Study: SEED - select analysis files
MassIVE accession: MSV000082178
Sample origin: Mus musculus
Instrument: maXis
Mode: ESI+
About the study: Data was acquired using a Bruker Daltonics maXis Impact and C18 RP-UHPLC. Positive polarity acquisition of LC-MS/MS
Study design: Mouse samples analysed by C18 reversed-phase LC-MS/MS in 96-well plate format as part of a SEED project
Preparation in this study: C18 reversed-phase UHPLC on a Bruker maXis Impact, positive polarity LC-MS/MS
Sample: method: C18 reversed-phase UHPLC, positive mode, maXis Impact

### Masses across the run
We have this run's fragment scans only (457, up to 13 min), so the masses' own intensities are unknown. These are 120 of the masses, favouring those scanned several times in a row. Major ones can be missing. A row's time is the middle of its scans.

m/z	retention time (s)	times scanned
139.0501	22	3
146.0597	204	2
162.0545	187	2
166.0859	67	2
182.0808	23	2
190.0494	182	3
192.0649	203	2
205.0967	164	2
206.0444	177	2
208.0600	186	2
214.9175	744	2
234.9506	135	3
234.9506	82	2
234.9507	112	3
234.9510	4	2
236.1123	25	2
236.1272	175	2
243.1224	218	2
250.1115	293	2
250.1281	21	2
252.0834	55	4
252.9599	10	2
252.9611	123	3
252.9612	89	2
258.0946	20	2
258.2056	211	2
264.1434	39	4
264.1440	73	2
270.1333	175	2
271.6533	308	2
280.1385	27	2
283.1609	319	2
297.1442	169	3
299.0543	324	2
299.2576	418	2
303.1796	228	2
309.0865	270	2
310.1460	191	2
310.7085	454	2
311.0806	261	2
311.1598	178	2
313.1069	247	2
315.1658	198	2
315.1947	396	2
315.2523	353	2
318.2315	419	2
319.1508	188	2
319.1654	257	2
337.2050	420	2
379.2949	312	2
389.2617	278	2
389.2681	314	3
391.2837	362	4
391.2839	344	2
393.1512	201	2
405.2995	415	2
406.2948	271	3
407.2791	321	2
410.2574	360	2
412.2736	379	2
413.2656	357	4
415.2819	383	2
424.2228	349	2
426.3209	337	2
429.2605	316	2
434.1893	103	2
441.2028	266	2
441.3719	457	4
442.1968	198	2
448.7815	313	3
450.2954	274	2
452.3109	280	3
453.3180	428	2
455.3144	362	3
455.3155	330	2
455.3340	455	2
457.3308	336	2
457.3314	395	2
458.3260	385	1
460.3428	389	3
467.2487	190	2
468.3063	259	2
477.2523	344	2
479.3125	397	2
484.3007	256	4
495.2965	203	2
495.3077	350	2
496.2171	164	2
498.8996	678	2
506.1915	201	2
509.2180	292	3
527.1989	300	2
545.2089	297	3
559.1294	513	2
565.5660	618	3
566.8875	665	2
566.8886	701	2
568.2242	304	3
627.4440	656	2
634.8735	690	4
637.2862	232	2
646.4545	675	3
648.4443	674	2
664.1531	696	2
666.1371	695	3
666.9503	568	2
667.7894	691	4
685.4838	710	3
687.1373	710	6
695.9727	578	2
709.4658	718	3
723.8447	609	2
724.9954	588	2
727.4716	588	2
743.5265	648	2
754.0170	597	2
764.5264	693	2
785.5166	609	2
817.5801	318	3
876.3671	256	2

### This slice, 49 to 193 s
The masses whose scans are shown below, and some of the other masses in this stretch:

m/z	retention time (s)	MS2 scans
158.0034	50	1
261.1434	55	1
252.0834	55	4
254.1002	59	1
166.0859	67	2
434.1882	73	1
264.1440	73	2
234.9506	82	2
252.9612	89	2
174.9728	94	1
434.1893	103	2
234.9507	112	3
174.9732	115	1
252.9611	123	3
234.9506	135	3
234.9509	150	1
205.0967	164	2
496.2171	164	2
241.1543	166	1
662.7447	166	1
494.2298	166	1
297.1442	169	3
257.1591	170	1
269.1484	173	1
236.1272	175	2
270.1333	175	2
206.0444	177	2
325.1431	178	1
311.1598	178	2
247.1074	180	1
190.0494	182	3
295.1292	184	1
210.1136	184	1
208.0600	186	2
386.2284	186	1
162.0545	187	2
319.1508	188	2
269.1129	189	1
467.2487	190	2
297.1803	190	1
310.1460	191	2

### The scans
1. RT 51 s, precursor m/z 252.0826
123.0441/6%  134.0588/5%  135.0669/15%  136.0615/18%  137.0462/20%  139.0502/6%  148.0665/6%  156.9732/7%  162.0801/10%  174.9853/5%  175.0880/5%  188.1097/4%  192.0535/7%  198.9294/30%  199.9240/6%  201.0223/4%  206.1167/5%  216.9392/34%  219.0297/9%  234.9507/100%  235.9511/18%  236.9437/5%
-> By mass alone: 136.0615 C5H6N5+, 123.0441 C7H7O2+. Commonly read as 136.0615 (protonated adenine), though other structures fit.

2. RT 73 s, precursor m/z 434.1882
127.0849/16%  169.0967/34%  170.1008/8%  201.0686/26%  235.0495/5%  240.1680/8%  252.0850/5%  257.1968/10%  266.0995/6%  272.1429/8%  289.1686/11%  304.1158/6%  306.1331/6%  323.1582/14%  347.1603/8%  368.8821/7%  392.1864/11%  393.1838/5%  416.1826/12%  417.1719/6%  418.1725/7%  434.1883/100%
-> Ion formula probably C17H32N5O4S2+.
Fragment ions: 169.0967 = C8H13N2O2+; 201.0686 = C8H13N2O2S+; 257.1968 = C12H25N4O2+; 266.0995 = C9H20N3O2S2+; 272.1429 = C12H22N3O2S+; 289.1686 = C12H25N4O2S+; 434.1883 = C17H32N5O4S2+ (precursor)

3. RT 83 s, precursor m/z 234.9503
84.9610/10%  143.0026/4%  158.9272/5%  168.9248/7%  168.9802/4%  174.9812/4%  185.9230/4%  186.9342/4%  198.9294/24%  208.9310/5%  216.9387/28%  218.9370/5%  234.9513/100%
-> Likely inorganic or metal-containing ion.

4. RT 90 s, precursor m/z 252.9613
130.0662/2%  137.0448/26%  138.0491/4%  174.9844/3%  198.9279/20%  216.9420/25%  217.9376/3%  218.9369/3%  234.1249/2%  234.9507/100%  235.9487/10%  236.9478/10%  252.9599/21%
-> Likely inorganic or metal-containing ion.

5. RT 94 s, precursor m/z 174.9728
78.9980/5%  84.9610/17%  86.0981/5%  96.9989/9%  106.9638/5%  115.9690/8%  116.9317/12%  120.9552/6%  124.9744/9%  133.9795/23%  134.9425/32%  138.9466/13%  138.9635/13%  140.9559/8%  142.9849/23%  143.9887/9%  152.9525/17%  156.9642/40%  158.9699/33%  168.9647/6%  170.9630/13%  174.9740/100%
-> Likely inorganic or metal-containing ion.

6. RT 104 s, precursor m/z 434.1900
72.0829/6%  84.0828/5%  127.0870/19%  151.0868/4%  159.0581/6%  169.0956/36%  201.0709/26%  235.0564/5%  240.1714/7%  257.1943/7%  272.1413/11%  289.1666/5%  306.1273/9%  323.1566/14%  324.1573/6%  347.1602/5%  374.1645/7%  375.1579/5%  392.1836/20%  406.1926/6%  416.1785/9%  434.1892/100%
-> C17H32N5O4S2+; most likely C17H31N5O4S2 as [M+H]+. No structure assigned.
Fragment ions: 127.0870 = C6H11N2O+; 151.0868 = C8H11N2O+; 159.0581 = C6H11N2OS+; 169.0956 = C6H11N5O+•; 235.0564 = C8H15N2O2S2+; 240.1714 = C12H22N3O2+; 306.1273 = C15H20N3O2S+; 323.1566 = C12H27N4O2S2+; 406.1926 = C16H32N5O3S2+ (loss of CO); 416.1785 = C17H30N5O3S2+ (loss of H2O); 434.1892 = C17H32N5O4S2+ (precursor)

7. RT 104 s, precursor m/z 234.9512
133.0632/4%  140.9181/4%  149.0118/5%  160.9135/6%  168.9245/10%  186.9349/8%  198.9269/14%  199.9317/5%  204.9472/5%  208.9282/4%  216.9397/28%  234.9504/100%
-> Likely inorganic or metal-containing ion.

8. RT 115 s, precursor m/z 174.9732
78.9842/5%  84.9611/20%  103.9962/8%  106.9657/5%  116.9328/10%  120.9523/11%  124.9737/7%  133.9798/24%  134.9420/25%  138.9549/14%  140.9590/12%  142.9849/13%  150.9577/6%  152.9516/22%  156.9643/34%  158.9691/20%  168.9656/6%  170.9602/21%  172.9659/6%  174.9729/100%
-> Likely inorganic or metal-containing ion.

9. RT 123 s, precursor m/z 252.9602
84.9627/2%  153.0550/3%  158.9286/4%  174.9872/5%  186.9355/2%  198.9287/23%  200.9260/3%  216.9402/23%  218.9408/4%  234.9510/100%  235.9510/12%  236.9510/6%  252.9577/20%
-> Likely inorganic or metal-containing ion.

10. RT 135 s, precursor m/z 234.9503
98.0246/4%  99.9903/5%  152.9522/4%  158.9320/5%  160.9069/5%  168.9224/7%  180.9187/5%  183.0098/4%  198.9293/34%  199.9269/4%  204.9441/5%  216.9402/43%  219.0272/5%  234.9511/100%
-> Likely inorganic or metal-containing ion.

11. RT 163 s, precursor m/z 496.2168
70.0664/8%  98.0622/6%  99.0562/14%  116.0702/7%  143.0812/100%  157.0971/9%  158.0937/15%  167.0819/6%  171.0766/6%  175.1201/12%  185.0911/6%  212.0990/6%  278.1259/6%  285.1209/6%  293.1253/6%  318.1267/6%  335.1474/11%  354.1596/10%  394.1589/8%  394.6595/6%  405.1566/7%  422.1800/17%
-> By mass alone: 171.0766 C7H11N2O3+, 167.0819 C8H11N2O2+, 157.0971 C7H13N2O2+, 143.0812 C6H11N2O2+, 116.0702 C5H10NO2+.

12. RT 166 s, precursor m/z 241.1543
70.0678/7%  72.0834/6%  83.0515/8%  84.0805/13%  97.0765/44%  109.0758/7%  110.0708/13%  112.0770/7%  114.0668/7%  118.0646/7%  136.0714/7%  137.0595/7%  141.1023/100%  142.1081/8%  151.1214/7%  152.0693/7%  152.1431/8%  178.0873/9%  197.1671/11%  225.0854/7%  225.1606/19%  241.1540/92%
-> Ion formula probably C12H21N2O3+.
Fragment ions: 84.0805 = C5H10N+; 97.0765 = C5H9N2+; 109.0758 = C6H9N2+; 118.0646 = C8H8N+; 137.0595 = C8H9O2+; 141.1023 = C7H13N2O+; 152.1431 = C10H18N+ (loss of C2H3NO3); 241.1540 = C12H21N2O3+ (precursor)

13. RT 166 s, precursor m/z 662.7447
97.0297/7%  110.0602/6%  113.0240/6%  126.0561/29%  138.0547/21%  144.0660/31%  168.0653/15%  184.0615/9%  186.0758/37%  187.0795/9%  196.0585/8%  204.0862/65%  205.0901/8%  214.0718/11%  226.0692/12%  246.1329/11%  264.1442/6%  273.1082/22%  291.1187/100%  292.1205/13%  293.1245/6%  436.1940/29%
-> By mass alone: 168.0653 C8H10NO3+, 144.0660 C6H10NO3+, 138.0547 C7H8NO2+, 110.0602 C6H8NO+.

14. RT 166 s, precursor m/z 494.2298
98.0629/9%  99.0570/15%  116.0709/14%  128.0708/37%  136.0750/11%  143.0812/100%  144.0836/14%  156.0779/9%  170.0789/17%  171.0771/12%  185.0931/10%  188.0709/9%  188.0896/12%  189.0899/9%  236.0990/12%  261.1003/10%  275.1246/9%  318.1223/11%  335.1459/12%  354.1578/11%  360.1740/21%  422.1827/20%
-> By mass alone: 143.0812 C6H11N2O2+, 128.0708 C6H10NO2+, 116.0709 C5H10NO2+.

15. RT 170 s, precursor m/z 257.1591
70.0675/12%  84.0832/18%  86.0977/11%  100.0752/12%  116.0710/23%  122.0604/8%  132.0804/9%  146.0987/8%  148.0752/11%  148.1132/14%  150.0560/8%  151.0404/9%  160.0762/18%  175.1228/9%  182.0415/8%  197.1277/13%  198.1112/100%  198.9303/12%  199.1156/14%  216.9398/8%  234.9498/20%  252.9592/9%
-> By mass alone: 116.0710 C5H10NO2+.

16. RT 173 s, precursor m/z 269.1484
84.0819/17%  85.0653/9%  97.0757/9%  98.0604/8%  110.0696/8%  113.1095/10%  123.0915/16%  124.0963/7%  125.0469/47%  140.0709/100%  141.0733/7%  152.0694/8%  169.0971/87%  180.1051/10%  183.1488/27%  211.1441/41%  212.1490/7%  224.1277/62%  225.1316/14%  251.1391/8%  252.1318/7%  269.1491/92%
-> Precursor loses CH3NO to 224.1277, C3H2O3 to 183.1488, C6H10O4 to 123.0915. Candidate ion formulas, none certain: C13H21N2O4+, score 0.89. The first would be C13H20N2O4 as [M+H]+. Assuming C13H21N2O4+: fragments: 251.1391 C13H19N2O3+, 224.1277 C12H18NO3+, 211.1441 C11H19N2O2+, 183.1488 C10H19N2O+, 169.0971 C8H13N2O2+, 140.0709 C7H10NO2+, 123.0915 C7H11N2+, 98.0604 C5H8NO+, 97.0757 C5H9N2+, 85.0653 C5H9O+.

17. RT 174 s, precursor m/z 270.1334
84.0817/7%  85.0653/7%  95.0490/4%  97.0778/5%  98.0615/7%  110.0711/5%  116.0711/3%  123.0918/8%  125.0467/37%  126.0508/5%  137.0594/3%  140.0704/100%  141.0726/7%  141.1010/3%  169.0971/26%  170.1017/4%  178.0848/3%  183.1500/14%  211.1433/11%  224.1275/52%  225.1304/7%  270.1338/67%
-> Precursor loses CH2O2 to 224.1275. Candidate ion formulas, none certain: C13H20NO5+, score 0.83. The first would be C13H19NO5 as [M+H]+. Assuming C13H20NO5+: assigned ions: 224.1275 C12H18NO3+, 140.0704 C7H10NO2+, 95.0490 C6H7O+, 85.0653 C5H9O+, 84.0817 C5H10N+.

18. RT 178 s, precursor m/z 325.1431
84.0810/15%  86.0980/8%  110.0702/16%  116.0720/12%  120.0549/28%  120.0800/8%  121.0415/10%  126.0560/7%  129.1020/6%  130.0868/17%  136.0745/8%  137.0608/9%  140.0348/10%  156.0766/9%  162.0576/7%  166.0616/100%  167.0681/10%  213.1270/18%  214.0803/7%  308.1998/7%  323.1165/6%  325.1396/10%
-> By mass alone: 156.0766 C6H10N3O2+, 130.0868 C6H12NO2+, 129.1020 C6H13N2O+, 120.0800 C8H10N+, 120.0549 C6H6N3+, 84.0810 C5H10N+. Commonly read as 84.0810 (lysine or pipecolate immonium), though other structures fit.

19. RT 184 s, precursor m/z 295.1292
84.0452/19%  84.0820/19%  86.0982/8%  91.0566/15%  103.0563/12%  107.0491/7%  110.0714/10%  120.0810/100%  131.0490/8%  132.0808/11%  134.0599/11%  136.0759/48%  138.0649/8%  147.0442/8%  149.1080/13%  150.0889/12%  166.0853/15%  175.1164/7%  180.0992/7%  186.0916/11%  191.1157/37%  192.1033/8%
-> Tentatively Glutamylphenylalanine, NC(CCC(=O)NC(Cc1ccccc1)C(=O)O)C(=O)O (C14H18N2O5, [M+H]+). Class: Carboxylic acids and derivatives.
Candidates for C14H18N2O5 [M+H]+, with the chance of each: 0.58 Glutamylphenylalanine, NC(CCC(=O)NC(Cc1ccccc1)C(=O)O)C(=O)O; 0.42 none of these
Fragment ions: 84.0452 = C4H6NO+; 107.0491 = C7H7O+; 120.0810 = C8H10N+; 131.0490 = C9H7O+; 132.0808 = C9H10N+; 134.0599 = C8H8NO+; 136.0759 = C8H10NO+; 147.0442 = C9H7O2+; 149.1080 = C9H13N2+; 166.0853 = C9H12NO2+; 186.0916 = C12H12NO+

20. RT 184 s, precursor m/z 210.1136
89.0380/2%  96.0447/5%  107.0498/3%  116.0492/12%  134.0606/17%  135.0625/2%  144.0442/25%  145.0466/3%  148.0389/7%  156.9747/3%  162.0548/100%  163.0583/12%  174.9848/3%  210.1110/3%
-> By mass alone: 96.0447 C5H6NO+.

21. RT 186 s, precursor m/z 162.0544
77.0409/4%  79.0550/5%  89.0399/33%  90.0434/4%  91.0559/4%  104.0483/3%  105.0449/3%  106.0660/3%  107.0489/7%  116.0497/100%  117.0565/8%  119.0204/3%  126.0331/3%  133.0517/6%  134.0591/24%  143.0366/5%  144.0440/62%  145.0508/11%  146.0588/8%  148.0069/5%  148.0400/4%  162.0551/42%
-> C9H8NO2+; most likely C9H7NO2 as [M+H]+. No structure assigned. This scan alone may not settle the call.
Candidates for C9H7NO2 [M+H]+, with the chance of each: 0.19 2,4-Quinolinediol, Oc1cc(O)c2ccccc2n1; 0.05 2,8-Quinolinediol, O=c1ccc2cccc(O)c2[nH]1; 0.04 quinoline-2,6-diol, Oc1ccc2nc(O)ccc2c1; 0.03 7-hydroxy-1H-quinolin-2-one, O=c1ccc2ccc(O)cc2[nH]1; 0.69 none of these
Fragment ions: 79.0550 = C6H7+ (loss of C3HNO2); 107.0489 = C7H7O+ (loss of C2HNO); 116.0497 = C8H6N+ (loss of CH2O2); 134.0591 = C8H8NO+ (loss of CO); 144.0440 = C9H6NO+ (loss of H2O); 162.0551 = C9H8NO2+ (precursor)

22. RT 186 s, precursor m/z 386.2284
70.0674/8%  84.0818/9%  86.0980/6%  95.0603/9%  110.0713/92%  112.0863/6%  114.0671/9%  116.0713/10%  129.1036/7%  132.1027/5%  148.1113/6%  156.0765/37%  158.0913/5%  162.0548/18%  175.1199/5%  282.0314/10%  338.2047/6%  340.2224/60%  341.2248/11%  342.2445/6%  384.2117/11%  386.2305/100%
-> Precursor loses CH2O2 to 340.2224. Candidate ion formulas, none certain: C18H32N3O6+, score 0.63. The first would be C18H31N3O6 as [M+H]+. Assuming C18H32N3O6+: fragments: 340.2224 C17H30N3O4+, 162.0548 C9H8NO2+, 156.0765 C6H10N3O2+, 148.1113 C10H14N+, 132.1027 C6H14NO2+, 116.0713 C5H10NO2+, 112.0863 C5H10N3+, 110.0713 C5H8N3+, 95.0603 C5H7N2+. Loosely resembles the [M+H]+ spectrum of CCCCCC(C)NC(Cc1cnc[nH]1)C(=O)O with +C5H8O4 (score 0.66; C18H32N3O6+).

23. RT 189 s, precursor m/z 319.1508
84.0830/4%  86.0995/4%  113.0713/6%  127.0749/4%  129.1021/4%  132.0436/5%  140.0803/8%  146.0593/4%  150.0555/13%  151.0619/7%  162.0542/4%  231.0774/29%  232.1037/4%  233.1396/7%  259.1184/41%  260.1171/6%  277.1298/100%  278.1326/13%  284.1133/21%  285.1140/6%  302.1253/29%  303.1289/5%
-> Ion formula probably C14H19N6O3+. This scan alone may not settle the call.
Fragment ions: 113.0713 = C5H9N2O+; 127.0749 = C7H11O2+; 132.0436 = C8H6NO+; 150.0555 = C8H8NO2+; 151.0619 = C6H7N4O+; 162.0542 = C9H8NO2+; 233.1396 = C12H17N4O+ (loss of C2H2N2O2); 259.1184 = C13H15N4O2+ (loss of CH4N2O); 277.1298 = C13H17N4O3+ (loss of CH2N2); 284.1133 = C14H14N5O2+ (loss of H2O + NH3); 302.1253 = C14H16N5O3+ (loss of NH3)

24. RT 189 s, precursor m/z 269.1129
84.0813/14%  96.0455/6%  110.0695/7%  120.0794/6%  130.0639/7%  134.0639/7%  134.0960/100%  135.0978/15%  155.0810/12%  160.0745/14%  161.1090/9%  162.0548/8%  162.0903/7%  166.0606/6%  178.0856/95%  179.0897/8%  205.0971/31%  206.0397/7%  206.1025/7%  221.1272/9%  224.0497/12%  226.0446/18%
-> Ion formula C12H17N2O5+; adduct and structure open. This scan alone may not settle the call.
Fragment ions: 84.0813 = C5H10N+; 134.0960 = C9H12N+; 155.0810 = C7H11N2O2+; 162.0548 = C9H8NO2+; 162.0903 = C10H12NO+; 178.0856 = C10H12NO2+ (loss of C2H5NO3); 205.0971 = C11H13N2O2+ (loss of CH2O2 + H2O)

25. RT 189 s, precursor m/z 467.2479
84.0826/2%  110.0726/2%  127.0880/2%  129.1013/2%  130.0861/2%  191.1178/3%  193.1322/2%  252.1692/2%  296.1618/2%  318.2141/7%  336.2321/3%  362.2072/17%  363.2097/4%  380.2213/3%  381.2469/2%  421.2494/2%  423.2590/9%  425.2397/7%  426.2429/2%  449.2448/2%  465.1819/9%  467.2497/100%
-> Ion formula probably C22H35N4O7+.
Candidates for C22H34N4O7 [M+H]+, with the chance of each: 0.23 CC(=O)NC(CCCCN=c1ccn(CCCCC(NC(C)=O)C(=O)O)c(C)c1O)C(=O)O; 0.77 none of these
Fragment ions: 129.1013 = C6H13N2O+; 130.0861 = C6H12NO2+; 191.1178 = C11H15N2O+; 296.1618 = C16H24O5+•; 336.2321 = C21H28N4+•; 362.2072 = C19H28N3O4+; 423.2590 = C21H35N4O5+ (loss of CO2); 425.2397 = C20H33N4O6+ (loss of C2H2O); 467.2497 = C22H35N4O7+ (precursor)

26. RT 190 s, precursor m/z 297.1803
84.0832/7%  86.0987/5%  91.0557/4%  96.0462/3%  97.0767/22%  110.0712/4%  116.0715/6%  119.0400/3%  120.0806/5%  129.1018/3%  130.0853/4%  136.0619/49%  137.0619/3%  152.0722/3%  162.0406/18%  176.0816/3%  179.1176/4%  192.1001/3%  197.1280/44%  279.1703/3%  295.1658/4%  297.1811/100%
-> Ion formula probably C15H25N2O4+. This scan alone may not settle the call.

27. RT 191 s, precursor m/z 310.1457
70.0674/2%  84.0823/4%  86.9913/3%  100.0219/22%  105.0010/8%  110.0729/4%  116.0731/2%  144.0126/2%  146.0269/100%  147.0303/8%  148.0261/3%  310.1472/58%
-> Ion formula probably C16H24NO3S+. This scan alone may not settle the call.
Candidates for C16H23NO3S [M+H]+, with the chance of each: 0.18 CCC(C)(C)c1ccc(OCC2NC(C(=O)O)CS2)cc1; 0.03 Cc1ccc(C(C)(C)C)c(OCC2NC(C(=O)O)CS2)c1; 0.79 none of these
Fragment ions: 100.0219 = C4H6NS+; 105.0010 = C3H5O2S+; 146.0269 = C5H8NO2S+; 310.1472 = C16H24NO3S+ (precursor)

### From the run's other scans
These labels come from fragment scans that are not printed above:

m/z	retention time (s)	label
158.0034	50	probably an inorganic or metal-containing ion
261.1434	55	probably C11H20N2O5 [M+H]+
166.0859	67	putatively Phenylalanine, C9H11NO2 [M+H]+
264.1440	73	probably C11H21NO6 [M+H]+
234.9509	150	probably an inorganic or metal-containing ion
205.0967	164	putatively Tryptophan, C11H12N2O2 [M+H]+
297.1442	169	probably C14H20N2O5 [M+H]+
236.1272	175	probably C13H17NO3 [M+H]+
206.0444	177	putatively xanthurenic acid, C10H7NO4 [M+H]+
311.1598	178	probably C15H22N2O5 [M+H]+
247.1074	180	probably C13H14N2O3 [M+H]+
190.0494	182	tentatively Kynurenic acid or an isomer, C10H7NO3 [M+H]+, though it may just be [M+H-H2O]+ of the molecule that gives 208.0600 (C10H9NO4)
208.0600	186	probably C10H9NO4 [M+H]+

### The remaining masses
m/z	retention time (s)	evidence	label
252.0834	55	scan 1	not assigned
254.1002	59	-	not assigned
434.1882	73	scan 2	tentatively C17H32N5O4S2+
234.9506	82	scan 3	probably an inorganic or metal-containing ion
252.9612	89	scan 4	probably an inorganic or metal-containing ion
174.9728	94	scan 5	probably an inorganic or metal-containing ion
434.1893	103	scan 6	probably C17H31N5O4S2 [M+H]+
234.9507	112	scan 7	probably an inorganic or metal-containing ion
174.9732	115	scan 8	probably an inorganic or metal-containing ion
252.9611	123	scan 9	probably an inorganic or metal-containing ion
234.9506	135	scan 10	probably an inorganic or metal-containing ion
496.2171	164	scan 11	not assigned
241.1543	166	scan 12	tentatively C12H21N2O3+
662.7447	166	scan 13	not assigned
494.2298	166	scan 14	not assigned
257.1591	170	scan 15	not assigned
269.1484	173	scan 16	not assigned
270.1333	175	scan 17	not assigned
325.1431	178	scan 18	not assigned
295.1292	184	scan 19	tentatively Glutamylphenylalanine, C14H18N2O5 [M+H]+
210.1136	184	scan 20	not assigned
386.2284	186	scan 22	not assigned
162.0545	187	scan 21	probably C9H7NO2 [M+H]+
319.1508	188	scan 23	tentatively C14H19N6O3+
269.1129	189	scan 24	probably C12H17N2O5+
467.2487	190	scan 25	tentatively C22H35N4O7+
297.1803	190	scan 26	tentatively C15H25N2O4+
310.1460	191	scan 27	tentatively C16H24NO3S+